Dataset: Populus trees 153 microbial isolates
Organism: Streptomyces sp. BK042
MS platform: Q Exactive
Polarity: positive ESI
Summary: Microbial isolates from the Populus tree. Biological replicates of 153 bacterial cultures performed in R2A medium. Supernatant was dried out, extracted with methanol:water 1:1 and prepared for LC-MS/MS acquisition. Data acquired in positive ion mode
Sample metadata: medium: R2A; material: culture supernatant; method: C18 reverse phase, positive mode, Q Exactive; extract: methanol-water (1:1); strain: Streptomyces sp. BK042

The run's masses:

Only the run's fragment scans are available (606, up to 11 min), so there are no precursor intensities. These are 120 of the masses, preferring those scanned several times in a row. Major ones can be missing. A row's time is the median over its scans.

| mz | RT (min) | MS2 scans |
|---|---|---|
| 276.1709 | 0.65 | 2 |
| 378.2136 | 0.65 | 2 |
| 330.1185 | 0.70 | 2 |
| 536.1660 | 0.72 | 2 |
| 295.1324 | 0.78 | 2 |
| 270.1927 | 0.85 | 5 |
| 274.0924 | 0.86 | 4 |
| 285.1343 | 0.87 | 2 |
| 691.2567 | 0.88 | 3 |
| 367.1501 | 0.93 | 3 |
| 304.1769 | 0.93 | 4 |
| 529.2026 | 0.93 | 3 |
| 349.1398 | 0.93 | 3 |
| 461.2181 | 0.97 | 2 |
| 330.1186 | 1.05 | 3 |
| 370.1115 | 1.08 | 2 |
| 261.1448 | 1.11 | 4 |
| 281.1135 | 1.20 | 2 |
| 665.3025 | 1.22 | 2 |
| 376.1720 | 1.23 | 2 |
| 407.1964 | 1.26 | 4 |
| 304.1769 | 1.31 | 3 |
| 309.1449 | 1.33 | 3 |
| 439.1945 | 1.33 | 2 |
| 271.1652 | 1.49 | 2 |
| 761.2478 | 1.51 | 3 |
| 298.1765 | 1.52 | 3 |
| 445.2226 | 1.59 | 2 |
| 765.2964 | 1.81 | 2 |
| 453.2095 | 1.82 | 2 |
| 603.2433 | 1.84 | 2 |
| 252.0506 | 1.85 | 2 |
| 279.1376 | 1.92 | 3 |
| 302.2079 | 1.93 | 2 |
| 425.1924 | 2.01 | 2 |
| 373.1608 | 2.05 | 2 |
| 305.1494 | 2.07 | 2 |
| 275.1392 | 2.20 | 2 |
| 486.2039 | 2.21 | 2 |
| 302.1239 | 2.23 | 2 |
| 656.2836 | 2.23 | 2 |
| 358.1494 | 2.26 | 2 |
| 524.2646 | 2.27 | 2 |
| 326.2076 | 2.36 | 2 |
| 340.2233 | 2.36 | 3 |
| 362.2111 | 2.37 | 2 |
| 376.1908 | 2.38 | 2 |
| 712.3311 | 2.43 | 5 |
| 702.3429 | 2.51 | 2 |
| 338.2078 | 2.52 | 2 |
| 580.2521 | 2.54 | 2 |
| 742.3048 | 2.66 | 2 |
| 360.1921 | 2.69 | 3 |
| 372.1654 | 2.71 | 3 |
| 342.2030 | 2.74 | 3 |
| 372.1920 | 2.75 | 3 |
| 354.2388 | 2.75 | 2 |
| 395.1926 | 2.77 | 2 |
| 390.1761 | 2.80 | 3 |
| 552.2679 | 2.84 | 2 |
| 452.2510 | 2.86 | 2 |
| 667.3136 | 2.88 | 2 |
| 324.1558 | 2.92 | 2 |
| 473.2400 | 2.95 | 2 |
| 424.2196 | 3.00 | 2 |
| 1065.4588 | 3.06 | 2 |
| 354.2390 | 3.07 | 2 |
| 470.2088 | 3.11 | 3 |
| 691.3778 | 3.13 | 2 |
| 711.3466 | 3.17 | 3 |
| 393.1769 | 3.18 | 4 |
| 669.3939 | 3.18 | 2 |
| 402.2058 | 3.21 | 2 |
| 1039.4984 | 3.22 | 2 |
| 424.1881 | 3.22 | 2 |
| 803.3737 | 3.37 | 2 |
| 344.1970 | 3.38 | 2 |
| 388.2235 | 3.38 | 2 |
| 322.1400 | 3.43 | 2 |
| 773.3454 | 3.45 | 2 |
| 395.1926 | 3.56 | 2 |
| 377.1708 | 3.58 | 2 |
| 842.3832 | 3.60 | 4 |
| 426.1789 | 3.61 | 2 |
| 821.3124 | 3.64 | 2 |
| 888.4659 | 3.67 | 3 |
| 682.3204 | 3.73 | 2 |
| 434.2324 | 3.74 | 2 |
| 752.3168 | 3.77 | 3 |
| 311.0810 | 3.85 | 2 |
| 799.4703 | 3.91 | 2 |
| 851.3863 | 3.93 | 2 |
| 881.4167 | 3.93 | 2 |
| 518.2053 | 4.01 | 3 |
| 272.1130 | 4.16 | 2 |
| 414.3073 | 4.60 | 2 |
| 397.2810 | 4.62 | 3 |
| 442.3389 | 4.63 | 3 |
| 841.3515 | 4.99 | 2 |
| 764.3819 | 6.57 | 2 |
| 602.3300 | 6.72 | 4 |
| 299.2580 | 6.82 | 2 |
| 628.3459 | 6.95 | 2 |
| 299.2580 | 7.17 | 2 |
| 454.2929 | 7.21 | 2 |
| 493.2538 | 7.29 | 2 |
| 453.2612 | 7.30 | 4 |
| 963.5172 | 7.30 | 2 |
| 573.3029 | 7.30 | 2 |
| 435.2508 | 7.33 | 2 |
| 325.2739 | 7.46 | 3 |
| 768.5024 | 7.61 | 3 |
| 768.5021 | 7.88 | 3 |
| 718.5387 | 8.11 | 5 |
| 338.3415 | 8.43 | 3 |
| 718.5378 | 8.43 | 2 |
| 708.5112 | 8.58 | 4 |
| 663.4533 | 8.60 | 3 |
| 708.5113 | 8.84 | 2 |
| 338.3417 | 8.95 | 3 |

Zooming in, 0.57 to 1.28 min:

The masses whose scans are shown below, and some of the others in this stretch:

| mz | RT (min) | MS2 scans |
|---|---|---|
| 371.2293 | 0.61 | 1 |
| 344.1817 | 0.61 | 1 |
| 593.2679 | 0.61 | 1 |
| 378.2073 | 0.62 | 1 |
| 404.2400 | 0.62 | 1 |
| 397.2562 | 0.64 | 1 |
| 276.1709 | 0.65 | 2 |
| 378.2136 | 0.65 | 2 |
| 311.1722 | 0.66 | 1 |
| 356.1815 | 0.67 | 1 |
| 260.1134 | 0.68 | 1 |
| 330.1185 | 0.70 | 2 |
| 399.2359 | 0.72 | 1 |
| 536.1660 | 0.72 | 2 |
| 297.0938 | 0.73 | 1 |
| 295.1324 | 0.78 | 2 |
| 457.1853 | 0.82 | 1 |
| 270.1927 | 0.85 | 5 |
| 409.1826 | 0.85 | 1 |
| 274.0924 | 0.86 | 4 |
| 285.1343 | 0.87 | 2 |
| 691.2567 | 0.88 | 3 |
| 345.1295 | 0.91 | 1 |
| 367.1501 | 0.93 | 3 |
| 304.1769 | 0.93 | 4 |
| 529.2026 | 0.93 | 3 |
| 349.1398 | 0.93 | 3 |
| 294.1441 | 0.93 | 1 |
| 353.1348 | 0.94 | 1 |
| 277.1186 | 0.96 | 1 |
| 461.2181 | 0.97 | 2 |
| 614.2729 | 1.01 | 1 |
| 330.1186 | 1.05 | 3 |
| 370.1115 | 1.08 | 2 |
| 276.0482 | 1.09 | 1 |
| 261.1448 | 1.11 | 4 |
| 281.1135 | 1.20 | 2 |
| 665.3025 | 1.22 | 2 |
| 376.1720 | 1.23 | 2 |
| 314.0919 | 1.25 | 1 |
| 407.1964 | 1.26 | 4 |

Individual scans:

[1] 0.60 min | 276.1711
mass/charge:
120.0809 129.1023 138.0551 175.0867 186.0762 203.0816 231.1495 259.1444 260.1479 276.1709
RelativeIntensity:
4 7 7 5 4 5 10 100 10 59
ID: C15H22N3O2+; most likely C15H21N3O2 as [M+H]+. No structure assigned. Estimated probability 0.71. Likely class: Carboxylic acids and derivatives.
Peak formulas, by exact mass:
- 120.0809 C8H10N+
- 129.1023 C6H13N2O+
- 138.0551 C7H8NO2+
- 175.0867 C10H11N2O+
- 203.0816 C11H11N2O2+ (C4H11N lost)
- 231.1495 C14H19N2O+ (CH3NO lost)
- 259.1444 C15H19N2O2+ (NH3 lost)
- 276.1709 C15H22N3O2+ (precursor)
Possible structures for C15H21N3O2 [M+H]+ (probability):
- 3-(4-aminobutyl)-6-benzylpiperazine-2,5-dione, NCCCCC1NC(=O)C(Cc2ccccc2)NC1=O: 0.39
- none of these: 0.61

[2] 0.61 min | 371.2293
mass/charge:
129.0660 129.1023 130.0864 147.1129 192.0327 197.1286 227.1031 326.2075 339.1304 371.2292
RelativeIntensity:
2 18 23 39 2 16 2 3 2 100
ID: C17H31N4O5+; most likely C17H30N4O5 as [M+H]+. No structure assigned. Estimated probability 0.96. Likely class: Polypeptides.
Peak formulas, by exact mass:
- 129.0660 C5H9N2O2+
- 129.1023 C6H13N2O+
- 130.0864 C6H12NO2+
- 147.1129 C6H15N2O2+
- 197.1286 C10H17N2O2+
- 227.1031 C10H15N2O4+
- 326.2075 C16H28N3O4+ (CH3NO lost)
- 371.2292 C17H31N4O5+ (precursor)
Possible structures for C17H30N4O5 [M+H]+ (probability):
- Pyroglutamylisoleucyllysine, CCC(C)C(NC(=O)C1CCC(=O)N1)C(=O)NC(CCCCN)C(=O)O: 0.24
- PyroGlu-Leu-Lys, CC(C)CC(NC(=O)C1CCC(=O)N1)C(=O)NC(CCCCN)C(=O)O: 0.18
- none of these: 0.58

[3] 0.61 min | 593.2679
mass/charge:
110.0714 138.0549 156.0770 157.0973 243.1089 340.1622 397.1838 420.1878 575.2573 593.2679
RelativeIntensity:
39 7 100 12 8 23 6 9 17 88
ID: C25H37N8O9+; most likely C25H36N8O9 as [M+H]+. No structure assigned. Estimated probability 0.96. Likely class: Polypeptides.
Peak formulas, by exact mass:
- 110.0714 C5H8N3+
- 138.0549 C7H8NO2+
- 156.0770 C6H10N3O2+
- 157.0973 C7H13N2O2+
- 243.1089 C9H15N4O4+
- 340.1622 C14H22N5O5+
- 397.1838 C16H25N6O6+
- 420.1878 C19H26N5O6+
- 575.2573 C25H35N8O8+ (H2O lost)
- 593.2679 C25H37N8O9+ (precursor)

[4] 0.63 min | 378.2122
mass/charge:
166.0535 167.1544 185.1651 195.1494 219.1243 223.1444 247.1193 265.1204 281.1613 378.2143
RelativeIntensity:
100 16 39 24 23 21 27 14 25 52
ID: Tentative composition C18H28N5O4+. This scan alone may not settle the call. Estimated probability 0.56.
Peak formulas, by exact mass:
- 166.0535 C11H6N2+•
- 167.1544 C10H19N2+
- 185.1651 C10H21N2O+
- 195.1494 C11H19N2O+
- 219.1243 C11H15N4O+
- 223.1444 C12H19N2O2+
- 247.1193 C12H15N4O2+
- 265.1204 C16H15N3O+•
- 281.1613 C13H21N4O3+ (C5H7NO lost)
- 378.2143 C18H28N5O4+ (precursor)

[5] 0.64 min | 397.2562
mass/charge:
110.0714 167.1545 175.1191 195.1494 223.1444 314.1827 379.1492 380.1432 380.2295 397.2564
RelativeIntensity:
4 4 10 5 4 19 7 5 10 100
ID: Tentative composition C18H33N6O4+. Estimated probability 0.64.
Peak formulas, by exact mass:
- 110.0714 C5H8N3+
- 167.1545 C10H19N2+
- 175.1191 C6H15N4O2+
- 195.1494 C11H19N2O+
- 223.1444 C12H19N2O2+
- 314.1827 C13H24N5O4+ (C5H9N lost)
- 380.2295 C18H30N5O4+ (NH3 lost)
- 397.2564 C18H33N6O4+ (precursor)

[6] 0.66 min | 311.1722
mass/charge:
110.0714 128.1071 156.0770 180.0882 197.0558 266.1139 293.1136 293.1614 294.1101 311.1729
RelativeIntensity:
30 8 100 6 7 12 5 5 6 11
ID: C14H23N4O4+; most likely C14H22N4O4 as [M+H]+. No structure assigned. Estimated probability 0.95.
Peak formulas, by exact mass:
- 110.0714 C5H8N3+
- 128.1071 C7H14NO+
- 156.0770 C6H10N3O2+
- 197.0558 C8H9N2O4+
- 266.1139 C12H16N3O4+ (C2H7N lost)
- 293.1614 C14H21N4O3+ (H2O lost)
- 311.1729 C14H23N4O4+ (precursor)

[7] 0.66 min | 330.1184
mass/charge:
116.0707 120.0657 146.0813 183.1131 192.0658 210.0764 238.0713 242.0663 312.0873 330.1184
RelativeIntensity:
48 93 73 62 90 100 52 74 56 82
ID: Tentative composition C14H20NO8+. Estimated probability 0.52.
Peak formulas, by exact mass:
- 116.0707 C5H10NO2+
- 120.0657 C4H10NO3+
- 146.0813 C6H12NO3+
- 192.0658 C10H10NO3+
- 210.0764 C10H12NO4+
- 238.0713 C11H12NO5+ (C3H8O3 lost)
- 242.0663 C10H12NO6+ (C4H8O2 lost)
- 330.1184 C14H20NO8+ (precursor)

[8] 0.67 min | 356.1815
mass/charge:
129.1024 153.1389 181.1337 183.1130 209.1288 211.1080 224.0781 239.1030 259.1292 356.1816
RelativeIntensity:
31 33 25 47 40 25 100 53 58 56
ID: C16H26N3O6+; most likely C16H25N3O6 as [M+H]+. No structure assigned. Estimated probability 0.97.
Peak formulas, by exact mass:
- 129.1024 C6H13N2O+
- 153.1389 C9H17N2+
- 181.1337 C10H17N2O+
- 183.1130 C9H15N2O2+
- 209.1288 C11H17N2O2+
- 211.1080 C10H15N2O3+
- 239.1030 C11H15N2O4+
- 259.1292 C11H19N2O5+ (C5H7NO lost)
- 356.1816 C16H26N3O6+ (precursor)

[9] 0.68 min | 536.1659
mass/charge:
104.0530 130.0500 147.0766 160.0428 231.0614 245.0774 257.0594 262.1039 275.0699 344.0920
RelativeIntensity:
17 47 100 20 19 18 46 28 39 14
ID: C19H30N5O11S+; most likely C19H29N5O11S as [M+H]+. No structure assigned. Estimated probability 0.98.
Peak formulas, by exact mass:
- 104.0530 C4H10NS+
- 130.0500 C5H8NO3+
- 147.0766 C5H11N2O3+
- 160.0428 C6H10NO2S+
- 231.0614 C8H11N2O6+
- 245.0774 C9H13N2O6+
- 262.1039 C9H16N3O6+
- 344.0920 C13H18N3O6S+

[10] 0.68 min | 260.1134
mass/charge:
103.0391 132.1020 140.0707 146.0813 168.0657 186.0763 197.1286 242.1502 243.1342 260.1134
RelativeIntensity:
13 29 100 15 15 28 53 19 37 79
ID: By mass alone: 168.0657 C8H10NO3+, 146.0813 C6H12NO3+, 140.0707 C7H10NO2+, 132.1020 C6H14NO2+, 103.0391 C4H7O3+.

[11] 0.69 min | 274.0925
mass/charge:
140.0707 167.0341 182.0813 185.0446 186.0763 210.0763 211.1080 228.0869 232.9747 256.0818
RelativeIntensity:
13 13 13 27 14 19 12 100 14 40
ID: C11H16NO7+; most likely C11H15NO7 as [M+H]+. No structure assigned. Estimated probability 0.86. Likely class: Carboxylic acids and derivatives.
Peak formulas, by exact mass:
- 140.0707 C7H10NO2+
- 167.0341 C8H7O4+
- 182.0813 C9H12NO3+ (C2H4O4 lost)
- 185.0446 C8H9O5+ (C3H7NO2 lost)
- 186.0763 C8H12NO4+ (C3H4O3 lost)
- 210.0763 C10H12NO4+ (CH2O2 + H2O lost)
- 228.0869 C10H14NO5+ (CH2O2 lost)
- 256.0818 C11H14NO6+ (H2O lost)

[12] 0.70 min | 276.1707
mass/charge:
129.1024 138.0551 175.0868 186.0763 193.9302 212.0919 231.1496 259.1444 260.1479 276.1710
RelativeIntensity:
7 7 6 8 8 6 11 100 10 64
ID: Tentative composition C15H22N3O2+. Estimated probability 0.61.
Peak formulas, by exact mass:
- 129.1024 C6H13N2O+
- 138.0551 C7H8NO2+
- 175.0868 C10H11N2O+
- 231.1496 C14H19N2O+ (CH3NO lost)
- 259.1444 C15H19N2O2+ (NH3 lost)
- 276.1710 C15H22N3O2+ (precursor)
Possible structures for C15H21N3O2 [M+H]+ (probability):
- 3-(4-aminobutyl)-6-benzylpiperazine-2,5-dione, NCCCCC1NC(=O)C(Cc2ccccc2)NC1=O: 0.28
- none of these: 0.72

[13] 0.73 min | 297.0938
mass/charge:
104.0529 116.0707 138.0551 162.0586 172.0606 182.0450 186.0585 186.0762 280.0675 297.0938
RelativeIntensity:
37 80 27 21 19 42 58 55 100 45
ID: C10H21N2O4S2+; most likely C10H20N2O4S2 as [M+H]+. No structure assigned. Estimated probability 0.98.
Peak formulas, by exact mass:
- 104.0529 C4H10NS+
- 116.0707 C5H10NO2+
- 138.0551 C7H8NO2+
- 162.0586 C6H12NO2S+
- 172.0606 C7H10NO4+
- 186.0585 C8H12NO2S+
- 186.0762 C8H12NO4+
- 280.0675 C10H18NO4S2+ (NH3 lost)
- 297.0938 C10H21N2O4S2+ (precursor)

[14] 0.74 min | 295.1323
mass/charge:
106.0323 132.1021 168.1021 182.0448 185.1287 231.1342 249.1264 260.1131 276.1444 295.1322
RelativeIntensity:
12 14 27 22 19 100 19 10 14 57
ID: C11H23N2O5S+; most likely C11H22N2O5S as [M+H]+. No structure assigned. Estimated probability 0.97.
Peak formulas, by exact mass:
- 106.0323 C3H8NOS+
- 132.1021 C6H14NO2+
- 168.1021 C9H14NO2+
- 185.1287 C9H17N2O2+
- 231.1342 C10H19N2O4+ (CH4OS lost)
- 249.1264 C10H21N2O3S+ (CH2O2 lost)
- 295.1322 C11H23N2O5S+ (precursor)

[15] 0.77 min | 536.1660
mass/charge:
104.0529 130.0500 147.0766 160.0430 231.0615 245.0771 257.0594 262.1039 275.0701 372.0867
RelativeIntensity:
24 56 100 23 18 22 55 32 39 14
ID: C19H30N5O11S+; most likely C19H29N5O11S as [M+H]+. No structure assigned. Estimated probability 0.98. Likely class: Polypeptides.
Peak formulas, by exact mass:
- 104.0529 C4H10NS+
- 130.0500 C5H8NO3+
- 147.0766 C5H11N2O3+
- 160.0430 C6H10NO2S+
- 231.0615 C8H11N2O6+
- 245.0771 C9H13N2O6+
- 262.1039 C9H16N3O6+
- 372.0867 C14H18N3O7S+

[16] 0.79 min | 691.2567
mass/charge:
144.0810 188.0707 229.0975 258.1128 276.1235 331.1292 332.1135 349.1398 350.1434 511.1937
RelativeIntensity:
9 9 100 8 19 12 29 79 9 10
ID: C29H43N2O17+; most likely C29H42N2O17 as [M+H]+. No structure assigned. Estimated probability 0.93.
Peak formulas, by exact mass:
- 144.0810 C10H10N+
- 188.0707 C11H10NO2+
- 229.0975 C13H13N2O2+
- 258.1128 C15H16NO3+
- 276.1235 C15H18NO4+
- 331.1292 C17H19N2O5+
- 332.1135 C17H18NO6+
- 349.1398 C17H21N2O6+
- 511.1937 C23H31N2O11+

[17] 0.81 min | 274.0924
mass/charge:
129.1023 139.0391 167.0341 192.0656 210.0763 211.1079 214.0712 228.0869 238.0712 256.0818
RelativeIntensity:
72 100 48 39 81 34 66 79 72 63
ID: C11H16NO7+; most likely C11H15NO7 as [M+H]+. No structure assigned. Estimated probability 0.84. Likely class: Carboxylic acids and derivatives.
Peak formulas, by exact mass:
- 139.0391 C7H7O3+
- 167.0341 C8H7O4+
- 192.0656 C10H10NO3+
- 210.0763 C10H12NO4+ (CH2O2 + H2O lost)
- 214.0712 C9H12NO5+ (C2H4O2 lost)
- 228.0869 C10H14NO5+ (CH2O2 lost)
- 238.0712 C11H12NO5+ (2 H2O lost)
- 256.0818 C11H14NO6+ (H2O lost)

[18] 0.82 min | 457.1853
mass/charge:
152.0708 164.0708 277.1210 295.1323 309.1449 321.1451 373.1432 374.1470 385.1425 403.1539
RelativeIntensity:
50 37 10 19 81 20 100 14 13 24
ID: Likely metal adduct ion. Estimated probability 0.50.

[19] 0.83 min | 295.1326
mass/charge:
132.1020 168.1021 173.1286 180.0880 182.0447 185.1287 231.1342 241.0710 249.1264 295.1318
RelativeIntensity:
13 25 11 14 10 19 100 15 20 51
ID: C11H23N2O5S+; most likely C11H22N2O5S as [M+H]+. No structure assigned. Estimated probability 0.96. Likely class: Carboxylic acids and derivatives.
Peak formulas, by exact mass:
- 132.1020 C6H14NO2+
- 168.1021 C9H14NO2+
- 173.1286 C8H17N2O2+
- 185.1287 C9H17N2O2+
- 231.1342 C10H19N2O4+ (CH4OS lost)
- 249.1264 C10H21N2O3S+ (CH2O2 lost)
- 295.1318 C11H23N2O5S+ (precursor)

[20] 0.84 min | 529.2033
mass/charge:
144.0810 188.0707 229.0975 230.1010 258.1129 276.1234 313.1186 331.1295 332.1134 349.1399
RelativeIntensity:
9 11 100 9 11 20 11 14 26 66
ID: C23H33N2O12+; most likely C23H32N2O12 as [M+H]+. No structure assigned. Estimated probability 0.98.
Peak formulas, by exact mass:
- 144.0810 C10H10N+
- 188.0707 C11H10NO2+
- 229.0975 C13H13N2O2+
- 258.1129 C15H16NO3+
- 276.1234 C15H18NO4+
- 331.1295 C17H19N2O5+
- 332.1134 C17H18NO6+
- 349.1399 C17H21N2O6+

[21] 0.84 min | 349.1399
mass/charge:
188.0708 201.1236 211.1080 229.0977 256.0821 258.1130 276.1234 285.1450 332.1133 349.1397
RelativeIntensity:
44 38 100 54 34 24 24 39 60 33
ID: Composition C17H21N2O6+; not identified further. Estimated probability 1.00.
Peak formulas, by exact mass:
- 188.0708 C11H10NO2+
- 201.1236 C9H17N2O3+
- 211.1080 C10H15N2O3+
- 229.0977 C13H13N2O2+
- 256.0821 C11H14NO6+ (C6H7N lost)
- 258.1130 C15H16NO3+ (C2H5NO3 lost)
- 276.1234 C15H18NO4+ (C2H3NO2 lost)
- 332.1133 C17H18NO6+ (NH3 lost)
- 349.1397 C17H21N2O6+ (precursor)

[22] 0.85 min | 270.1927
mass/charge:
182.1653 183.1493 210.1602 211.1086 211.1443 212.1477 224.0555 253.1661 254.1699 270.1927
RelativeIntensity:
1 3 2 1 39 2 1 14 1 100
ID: C12H24N5O2+; most likely C12H23N5O2 as [M+H]+. No structure assigned. Estimated probability 0.99.
Peak formulas, by exact mass:
- 183.1493 C10H19N2O+ (C2H5N3O lost)
- 210.1602 C11H20N3O+ (CH4N2O lost)
- 211.1443 C11H19N2O2+ (CH5N3 lost)
- 253.1661 C12H21N4O2+ (NH3 lost)
- 270.1927 C12H24N5O2+ (precursor)
Possible structures for C12H23N5O2 [M+H]+ (probability):
- cyclo(L-Leu-Arg), CC(C)CC1NC(=O)C(CCCNC(=N)N)NC1=O: 0.43
- CCC(C)C1NC(=O)C(CCCNC(=N)N)NC1=O (in silico): 0.04
- none of these: 0.53

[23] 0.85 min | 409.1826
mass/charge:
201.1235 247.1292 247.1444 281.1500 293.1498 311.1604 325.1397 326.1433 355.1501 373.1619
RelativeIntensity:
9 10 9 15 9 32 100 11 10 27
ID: C16H29N2O10+; most likely C16H28N2O10 as [M+H]+. No structure assigned. Estimated probability 0.75.
Peak formulas, by exact mass:
- 201.1235 C9H17N2O3+
- 247.1292 C10H19N2O5+
- 247.1444 C14H19N2O2+
- 281.1500 C14H21N2O4+
- 293.1498 C15H21N2O4+
- 311.1604 C15H23N2O5+
- 325.1397 C15H21N2O6+
- 355.1501 C16H23N2O7+ (3 H2O lost)
- 373.1619 C16H25N2O8+ (2 H2O lost)

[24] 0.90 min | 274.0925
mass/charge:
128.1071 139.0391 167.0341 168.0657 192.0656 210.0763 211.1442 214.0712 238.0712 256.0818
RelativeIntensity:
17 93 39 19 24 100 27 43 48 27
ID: C11H16NO7+; most likely C11H15NO7 as [M+H]+. No structure assigned. Estimated probability 0.87. Likely class: Carboxylic acids and derivatives.
Peak formulas, by exact mass:
- 128.1071 C7H14NO+
- 139.0391 C7H7O3+
- 167.0341 C8H7O4+
- 168.0657 C8H10NO3+
- 192.0656 C10H10NO3+
- 210.0763 C10H12NO4+ (CH2O2 + H2O lost)
- 214.0712 C9H12NO5+ (C2H4O2 lost)
- 238.0712 C11H12NO5+ (2 H2O lost)
- 256.0818 C11H14NO6+ (H2O lost)

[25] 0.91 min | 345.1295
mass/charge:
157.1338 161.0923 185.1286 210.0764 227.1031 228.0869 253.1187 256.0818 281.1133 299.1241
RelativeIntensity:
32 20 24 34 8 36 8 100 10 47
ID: C14H21N2O8+; most likely C14H20N2O8 as [M+H]+. No structure assigned. Estimated probability 0.95. Likely class: Carboxylic acids and derivatives.
Peak formulas, by exact mass:
- 157.1338 C8H17N2O+
- 161.0923 C6H13N2O3+
- 185.1286 C9H17N2O2+
- 210.0764 C10H12NO4+
- 227.1031 C10H15N2O4+
- 228.0869 C10H14NO5+
- 253.1187 C12H17N2O4+ (C2H4O4 lost)
- 256.0818 C11H14NO6+ (C3H7NO2 lost)
- 281.1133 C13H17N2O5+ (CH2O2 + H2O lost)
- 299.1241 C13H19N2O6+ (CH2O2 lost)

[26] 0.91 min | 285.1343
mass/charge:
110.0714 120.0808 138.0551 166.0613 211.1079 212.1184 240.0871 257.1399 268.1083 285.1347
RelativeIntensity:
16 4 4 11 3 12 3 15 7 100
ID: C15H17N4O2+; most likely C15H16N4O2 as [M+H]+. No structure assigned. This scan alone may not settle the call. Estimated probability 0.70.
Peak formulas, by exact mass:
- 110.0714 C5H8N3+
- 120.0808 C8H10N+
- 138.0551 C7H8NO2+
- 166.0613 C7H8N3O2+
- 212.1184 C13H14N3+ (C2H3NO2 lost)
- 257.1399 C14H17N4O+ (CO lost)
- 268.1083 C15H14N3O2+ (NH3 lost)
- 285.1347 C15H17N4O2+ (precursor)
Possible structures (probability):
- CYCLO(-HIS-PHE), O=C1NC(Cc2cnc[nH]2)C(=O)NC1Cc1ccccc1 as [M+H]+: 0.09
- Phe-his, NC(Cc1ccccc1)C(=O)NC(Cc1cnc[nH]1)C(=O)O as [M+H-H2O]+: 0.07
- none of these: 0.84

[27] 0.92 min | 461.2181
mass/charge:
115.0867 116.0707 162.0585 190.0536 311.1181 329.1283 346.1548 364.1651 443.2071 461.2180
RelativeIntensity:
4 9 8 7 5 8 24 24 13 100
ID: Precursor loses H2O to 443.2071. Candidate ion formulas, none certain: C18H33N6O6S+ 0.52. The first would be C18H32N6O6S as [M+H]+. If C18H33N6O6S+: assigned ions: 443.2071 C18H31N6O5S+, 364.1651 C13H26N5O5S+, 346.1548 C13H24N5O4S+, 329.1283 C13H21N4O4S+, 311.1181 C13H19N4O3S+, 190.0536 C7H12NO3S+, 162.0585 C6H12NO2S+, 116.0707 C5H10NO2+, 115.0867 C5H11N2O+.

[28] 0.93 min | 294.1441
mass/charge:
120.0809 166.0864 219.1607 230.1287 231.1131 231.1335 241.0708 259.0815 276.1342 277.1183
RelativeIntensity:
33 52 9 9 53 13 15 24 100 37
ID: Tentatively Gln-Phe, NC(=O)CCC(N)C(=O)NC(Cc1ccccc1)C(=O)O or a related isomer (C14H19N3O4, [M+H]+). Estimated probability 0.51.
Peak formulas, by exact mass:
- 120.0809 C8H10N+
- 166.0864 C9H12NO2+
- 230.1287 C13H16N3O+ (CH2O2 + H2O lost)
- 231.1131 C13H15N2O2+ (CH5NO2 lost)
- 276.1342 C14H18N3O3+ (H2O lost)
- 277.1183 C14H17N2O4+ (NH3 lost)
Possible structures for C14H19N3O4 [M+H]+ (probability):
- Gln-Phe, NC(=O)CCC(N)C(=O)NC(Cc1ccccc1)C(=O)O: 0.36
- none of these: 0.64

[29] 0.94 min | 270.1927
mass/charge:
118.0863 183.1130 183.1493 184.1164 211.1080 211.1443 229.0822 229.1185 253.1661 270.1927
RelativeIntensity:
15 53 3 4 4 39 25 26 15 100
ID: C12H24N5O2+; most likely C12H23N5O2 as [M+H]+. No structure assigned. Estimated probability 0.92. Likely class: Carboxylic acids and derivatives.
Peak formulas, by exact mass:
- 118.0863 C5H12NO2+
- 183.1130 C9H15N2O2+ (C3H9N3 lost)
- 183.1493 C10H19N2O+ (C2H5N3O lost)
- 211.1443 C11H19N2O2+ (CH5N3 lost)
- 253.1661 C12H21N4O2+ (NH3 lost)
- 270.1927 C12H24N5O2+ (precursor)
Possible structures for C12H23N5O2 [M+H]+ (probability):
- cyclo(L-Leu-Arg), CC(C)CC1NC(=O)C(CCCNC(=N)N)NC1=O: 0.27
- CCC(C)C1NC(=O)C(CCCNC(=N)N)NC1=O (in silico): 0.03
- none of these: 0.70

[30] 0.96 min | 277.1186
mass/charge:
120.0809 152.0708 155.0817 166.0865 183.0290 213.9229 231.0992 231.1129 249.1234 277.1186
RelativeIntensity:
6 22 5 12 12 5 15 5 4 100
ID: Comes out with scan 28, and the two masses fit one molecule, C14H19N3O4, as [M+H]+ there and [M+H-NH3]+ here. From this scan alone: Tentatively JS-3, O=C1NC(Cc2ccc(O)c(O)c2)C(=O)N2CCCC12 or a related isomer (C14H16N2O4, [M+H]+). Estimated probability 0.51. Likely class: Carboxylic acids and derivatives.
Peak formulas, by exact mass:
- 120.0809 C8H10N+
- 152.0708 C8H10NO2+
- 155.0817 C7H11N2O2+
- 166.0865 C9H12NO2+
- 231.1129 C13H15N2O2+ (CH2O2 lost)
- 249.1234 C13H17N2O3+ (CO lost)
- 277.1186 C14H17N2O4+ (precursor)
Possible structures for C14H16N2O4 [M+H]+ (probability):
- JS-3, O=C1NC(Cc2ccc(O)c(O)c2)C(=O)N2CCCC12: 0.11
- none of these: 0.89

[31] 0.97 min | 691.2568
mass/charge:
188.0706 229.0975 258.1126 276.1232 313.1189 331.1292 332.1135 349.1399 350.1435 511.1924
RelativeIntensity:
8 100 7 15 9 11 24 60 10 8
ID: C29H43N2O17+; most likely C29H42N2O17 as [M+H]+. No structure assigned. Estimated probability 0.93.
Peak formulas, by exact mass:
- 188.0706 C11H10NO2+
- 229.0975 C13H13N2O2+
- 258.1126 C15H16NO3+
- 276.1232 C15H18NO4+
- 313.1189 C17H17N2O4+
- 331.1292 C17H19N2O5+
- 332.1135 C17H18NO6+
- 349.1399 C17H21N2O6+
- 511.1924 C23H31N2O11+

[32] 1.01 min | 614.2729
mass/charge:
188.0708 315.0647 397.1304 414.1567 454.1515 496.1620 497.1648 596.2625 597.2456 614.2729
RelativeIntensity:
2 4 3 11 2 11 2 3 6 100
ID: Best formula C29H36FN7O7 as [M+H]+; not identified further.
Peak formulas, by exact mass:
- 188.0708 C11H10NO2+
- 397.1304 C20H18FN4O4+
- 454.1515 C22H21FN5O5+
- 496.1620 C24H23FN5O6+
- 596.2625 C29H35FN7O6+ (H2O lost)
- 597.2456 C29H34FN6O7+ (NH3 lost)
- 614.2729 C29H37FN7O7+ (precursor)

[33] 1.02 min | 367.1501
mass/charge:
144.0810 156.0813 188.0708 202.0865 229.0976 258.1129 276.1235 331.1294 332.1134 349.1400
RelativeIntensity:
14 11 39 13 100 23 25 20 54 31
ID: [M+H]+ of C17H22N2O7; probably 1-beta-D-Glucopyranosyl-L-tryptophan, NC(Cc1cn(C2OC(CO)C(O)C(O)C2O)c2ccccc12)C(=O)O or a near isomer. Estimated probability 0.84.
Peak formulas, by exact mass:
- 144.0810 C10H10N+
- 156.0813 C11H10N+
- 188.0708 C11H10NO2+
- 202.0865 C12H12NO2+
- 229.0976 C13H13N2O2+
- 258.1129 C15H16NO3+
- 276.1235 C15H18NO4+ (C2H5NO3 lost)
- 331.1294 C17H19N2O5+ (2 H2O lost)
- 332.1134 C17H18NO6+ (H2O + NH3 lost)
- 349.1400 C17H21N2O6+ (H2O lost)

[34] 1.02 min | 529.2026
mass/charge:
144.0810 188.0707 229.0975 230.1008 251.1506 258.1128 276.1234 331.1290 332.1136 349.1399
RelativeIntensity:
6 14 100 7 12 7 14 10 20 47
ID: C23H33N2O12+; most likely C23H32N2O12 as [M+H]+. No structure assigned. Estimated probability 0.97.
Peak formulas, by exact mass:
- 144.0810 C10H10N+
- 188.0707 C11H10NO2+
- 229.0975 C13H13N2O2+
- 258.1128 C15H16NO3+
- 276.1234 C15H18NO4+
- 331.1290 C17H19N2O5+
- 332.1136 C17H18NO6+
- 349.1399 C17H21N2O6+

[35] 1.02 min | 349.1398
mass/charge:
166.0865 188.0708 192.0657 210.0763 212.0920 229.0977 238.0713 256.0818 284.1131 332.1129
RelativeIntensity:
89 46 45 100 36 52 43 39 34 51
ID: Elutes with scan 33, and the two masses fit one molecule, C17H22N2O7, as [M+H]+ there and [M+H-H2O]+ here. The ion is then C17H21N2O6+.
Peak formulas, by exact mass:
- 166.0865 C9H12NO2+
- 188.0708 C11H10NO2+
- 192.0657 C10H10NO3+
- 210.0763 C10H12NO4+
- 212.0920 C10H14NO4+
- 229.0977 C13H13N2O2+
- 238.0713 C11H12NO5+
- 256.0818 C11H14NO6+ (C6H7N lost)
- 284.1131 C13H18NO6+ (C4H3N lost)
- 332.1129 C17H18NO6+ (NH3 lost)

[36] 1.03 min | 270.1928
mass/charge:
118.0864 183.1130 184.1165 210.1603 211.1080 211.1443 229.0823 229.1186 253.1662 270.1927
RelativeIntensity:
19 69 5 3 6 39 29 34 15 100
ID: C12H24N5O2+; most likely C12H23N5O2 as [M+H]+. No structure assigned. Estimated probability 0.92.
Peak formulas, by exact mass:
- 118.0864 C5H12NO2+
- 183.1130 C9H15N2O2+ (C3H9N3 lost)
- 210.1603 C11H20N3O+ (CH4N2O lost)
- 211.1443 C11H19N2O2+ (CH5N3 lost)
- 253.1662 C12H21N4O2+ (NH3 lost)
- 270.1927 C12H24N5O2+ (precursor)
Possible structures for C12H23N5O2 [M+H]+ (probability):
- cyclo(L-Leu-Arg), CC(C)CC1NC(=O)C(CCCNC(=N)N)NC1=O: 0.27
- CCC(C)C1NC(=O)C(CCCNC(=N)N)NC1=O (in silico): 0.03
- none of these: 0.70

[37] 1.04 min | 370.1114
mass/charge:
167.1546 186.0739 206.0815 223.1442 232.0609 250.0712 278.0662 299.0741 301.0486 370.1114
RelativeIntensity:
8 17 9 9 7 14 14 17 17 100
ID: C14H21NNaO9+; most likely C14H21NO9 as [M+Na]+. No structure assigned. Another ion of the same compound would help confirm this. Estimated probability 0.82.
Peak formulas, by exact mass:
- 186.0739 C6H13NNaO4+
- 206.0815 C11H12NO3+
- 232.0609 C12H10NO4+
- 250.0712 C12H12NO5+
- 278.0662 C13H12NO6+
- 299.0741 C11H16NaO8+ (C3H5NO lost)
- 370.1114 C14H21NNaO9+ (precursor)

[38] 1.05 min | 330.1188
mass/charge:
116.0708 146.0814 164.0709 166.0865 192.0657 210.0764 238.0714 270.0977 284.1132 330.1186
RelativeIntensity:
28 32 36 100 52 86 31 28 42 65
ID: Composition C14H20NO8+; not identified further. Estimated probability 1.00.
Peak formulas, by exact mass:
- 116.0708 C5H10NO2+
- 146.0814 C6H12NO3+
- 164.0709 C9H10NO2+
- 166.0865 C9H12NO2+
- 192.0657 C10H10NO3+
- 210.0764 C10H12NO4+
- 238.0714 C11H12NO5+ (C3H8O3 lost)
- 270.0977 C12H16NO6+ (C2H4O2 lost)
- 284.1132 C13H18NO6+ (CH2O2 lost)
- 330.1186 C14H20NO8+ (precursor)

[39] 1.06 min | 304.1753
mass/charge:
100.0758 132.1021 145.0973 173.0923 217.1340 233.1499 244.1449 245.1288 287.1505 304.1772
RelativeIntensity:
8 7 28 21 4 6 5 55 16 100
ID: By mass alone: 145.0973 C6H13N2O2+, 132.1021 C6H14NO2+, 100.0758 C5H10NO+.

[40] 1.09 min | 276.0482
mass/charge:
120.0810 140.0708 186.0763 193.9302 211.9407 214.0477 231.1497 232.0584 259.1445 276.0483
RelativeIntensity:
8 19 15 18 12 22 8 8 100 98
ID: By mass alone: 140.0708 C7H10NO2+, 120.0810 C8H10N+.

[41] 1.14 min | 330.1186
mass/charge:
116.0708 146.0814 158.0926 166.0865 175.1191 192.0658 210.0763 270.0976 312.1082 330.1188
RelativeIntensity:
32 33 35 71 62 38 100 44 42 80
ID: Composition C14H20NO8+; not identified further. Estimated probability 1.00.
Peak formulas, by exact mass:
- 116.0708 C5H10NO2+
- 146.0814 C6H12NO3+
- 166.0865 C9H12NO2+
- 192.0658 C10H10NO3+
- 210.0763 C10H12NO4+
- 270.0976 C12H16NO6+ (C2H4O2 lost)
- 312.1082 C14H18NO7+ (H2O lost)
- 330.1188 C14H20NO8+ (precursor)

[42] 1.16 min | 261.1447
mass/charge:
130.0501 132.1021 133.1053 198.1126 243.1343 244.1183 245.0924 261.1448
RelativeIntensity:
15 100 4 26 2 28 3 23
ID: Tentatively gamma-Glutamylleucine, CC(C)CC(NC(=O)CCC(N)C(=O)O)C(=O)O or a related isomer (C11H20N2O5, [M+H]+). Estimated probability 0.67.
Peak formulas, by exact mass:
- 130.0501 C5H8NO3+
- 132.1021 C6H14NO2+
- 198.1126 C10H16NO3+ (CH5NO2 lost)
- 244.1183 C11H18NO5+ (NH3 lost)
- 261.1448 C11H21N2O5+ (precursor)

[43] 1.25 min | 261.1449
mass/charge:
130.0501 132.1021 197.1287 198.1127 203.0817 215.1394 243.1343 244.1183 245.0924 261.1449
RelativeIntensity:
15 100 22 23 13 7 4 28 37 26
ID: C11H21N2O5+; most likely C11H20N2O5 as [M+H]+. No structure assigned. Estimated probability 0.98.
Peak formulas, by exact mass:
- 130.0501 C5H8NO3+
- 132.1021 C6H14NO2+
- 197.1287 C10H17N2O2+ (CH2O2 + H2O lost)
- 198.1127 C10H16NO3+ (CH5NO2 lost)
- 215.1394 C10H19N2O3+ (CH2O2 lost)
- 243.1343 C11H19N2O4+ (H2O lost)
- 244.1183 C11H18NO5+ (NH3 lost)
- 261.1449 C11H21N2O5+ (precursor)
Possible structures for C11H20N2O5 [M+H]+ (probability):
- gamma-Glutamylleucine, CC(C)CC(NC(=O)CCC(N)C(=O)O)C(=O)O: 0.06
- gamma-Glu-Ile, CCC(C)C(NC(=O)CCC(N)C(=O)O)C(=O)O: 0.05
- none of these: 0.89

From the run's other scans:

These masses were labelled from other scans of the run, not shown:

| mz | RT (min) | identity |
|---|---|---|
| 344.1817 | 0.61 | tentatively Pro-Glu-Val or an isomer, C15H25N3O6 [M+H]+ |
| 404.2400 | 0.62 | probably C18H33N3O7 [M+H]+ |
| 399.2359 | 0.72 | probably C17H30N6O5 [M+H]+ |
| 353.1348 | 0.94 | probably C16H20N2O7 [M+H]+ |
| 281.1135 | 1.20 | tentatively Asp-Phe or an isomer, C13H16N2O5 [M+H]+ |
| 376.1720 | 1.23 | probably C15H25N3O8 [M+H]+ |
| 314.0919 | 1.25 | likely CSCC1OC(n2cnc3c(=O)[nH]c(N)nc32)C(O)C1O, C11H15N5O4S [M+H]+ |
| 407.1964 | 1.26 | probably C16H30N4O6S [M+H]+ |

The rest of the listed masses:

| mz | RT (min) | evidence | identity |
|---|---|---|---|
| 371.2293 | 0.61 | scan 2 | probably C17H30N4O5 [M+H]+ |
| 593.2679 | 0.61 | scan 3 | probably C25H36N8O9 [M+H]+ |
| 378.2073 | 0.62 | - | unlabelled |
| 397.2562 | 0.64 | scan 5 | tentatively C18H33N6O4+ |
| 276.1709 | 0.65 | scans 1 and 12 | probably C15H21N3O2 [M+H]+ |
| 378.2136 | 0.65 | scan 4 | tentatively C18H28N5O4+ |
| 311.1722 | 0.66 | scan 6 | probably C14H22N4O4 [M+H]+ |
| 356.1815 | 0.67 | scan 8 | probably C16H25N3O6 [M+H]+ |
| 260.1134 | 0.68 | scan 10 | unlabelled |
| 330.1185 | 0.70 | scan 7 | tentatively C14H20NO8+ |
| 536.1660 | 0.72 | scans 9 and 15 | probably C19H29N5O11S [M+H]+ |
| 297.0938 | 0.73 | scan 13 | probably C10H20N2O4S2 [M+H]+ |
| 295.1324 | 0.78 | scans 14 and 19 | probably C11H22N2O5S [M+H]+ |
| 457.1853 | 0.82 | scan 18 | probably a metal adduct ion |
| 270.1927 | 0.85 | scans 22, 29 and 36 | probably C12H23N5O2 [M+H]+ |
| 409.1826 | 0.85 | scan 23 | probably C16H28N2O10 [M+H]+ |
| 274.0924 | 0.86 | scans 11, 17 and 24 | probably C11H15NO7 [M+H]+ |
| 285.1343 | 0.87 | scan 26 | probably C15H16N4O2 [M+H]+ |
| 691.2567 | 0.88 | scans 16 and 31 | probably C29H42N2O17 [M+H]+ |
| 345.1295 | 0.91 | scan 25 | probably C14H20N2O8 [M+H]+ |
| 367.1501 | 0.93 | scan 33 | likely 1-beta-D-Glucopyranosyl-L-tryptophan or an isomer, C17H22N2O7 [M+H]+ |
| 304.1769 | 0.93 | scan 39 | unlabelled |
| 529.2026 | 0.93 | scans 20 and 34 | probably C23H32N2O12 [M+H]+ |
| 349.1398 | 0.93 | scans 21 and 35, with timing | probably [M+H-H2O]+ of the molecule that gives 367.1501 (likely 1-beta-D-Glucopyranosyl-L-tryptophan or an isomer) |
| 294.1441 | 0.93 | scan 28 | tentatively Gln-Phe or an isomer, C14H19N3O4 [M+H]+ |
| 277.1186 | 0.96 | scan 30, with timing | tentatively JS-3 or an isomer, C14H16N2O4 [M+H]+, though it may just be [M+H-NH3]+ of the molecule that gives 294.1441 (tentatively Gln-Phe or an isomer) |
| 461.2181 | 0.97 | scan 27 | unlabelled |
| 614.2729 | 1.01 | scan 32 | probably C29H36FN7O7 [M+H]+ |
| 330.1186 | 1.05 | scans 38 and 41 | C14H20NO8+ |
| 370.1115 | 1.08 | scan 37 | probably C14H21NO9 [M+Na]+ |
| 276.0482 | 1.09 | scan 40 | unlabelled |
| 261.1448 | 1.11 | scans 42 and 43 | tentatively gamma-Glutamylleucine or an isomer, C11H20N2O5 [M+H]+ |
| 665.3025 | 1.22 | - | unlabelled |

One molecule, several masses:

- At 0.93 min, 2 masses probably come from one molecule, likely 1-beta-D-Glucopyranosyl-L-tryptophan or an isomer (C17H22N2O7): 367.1501 [M+H]+ and 349.1398 [M+H-H2O]+.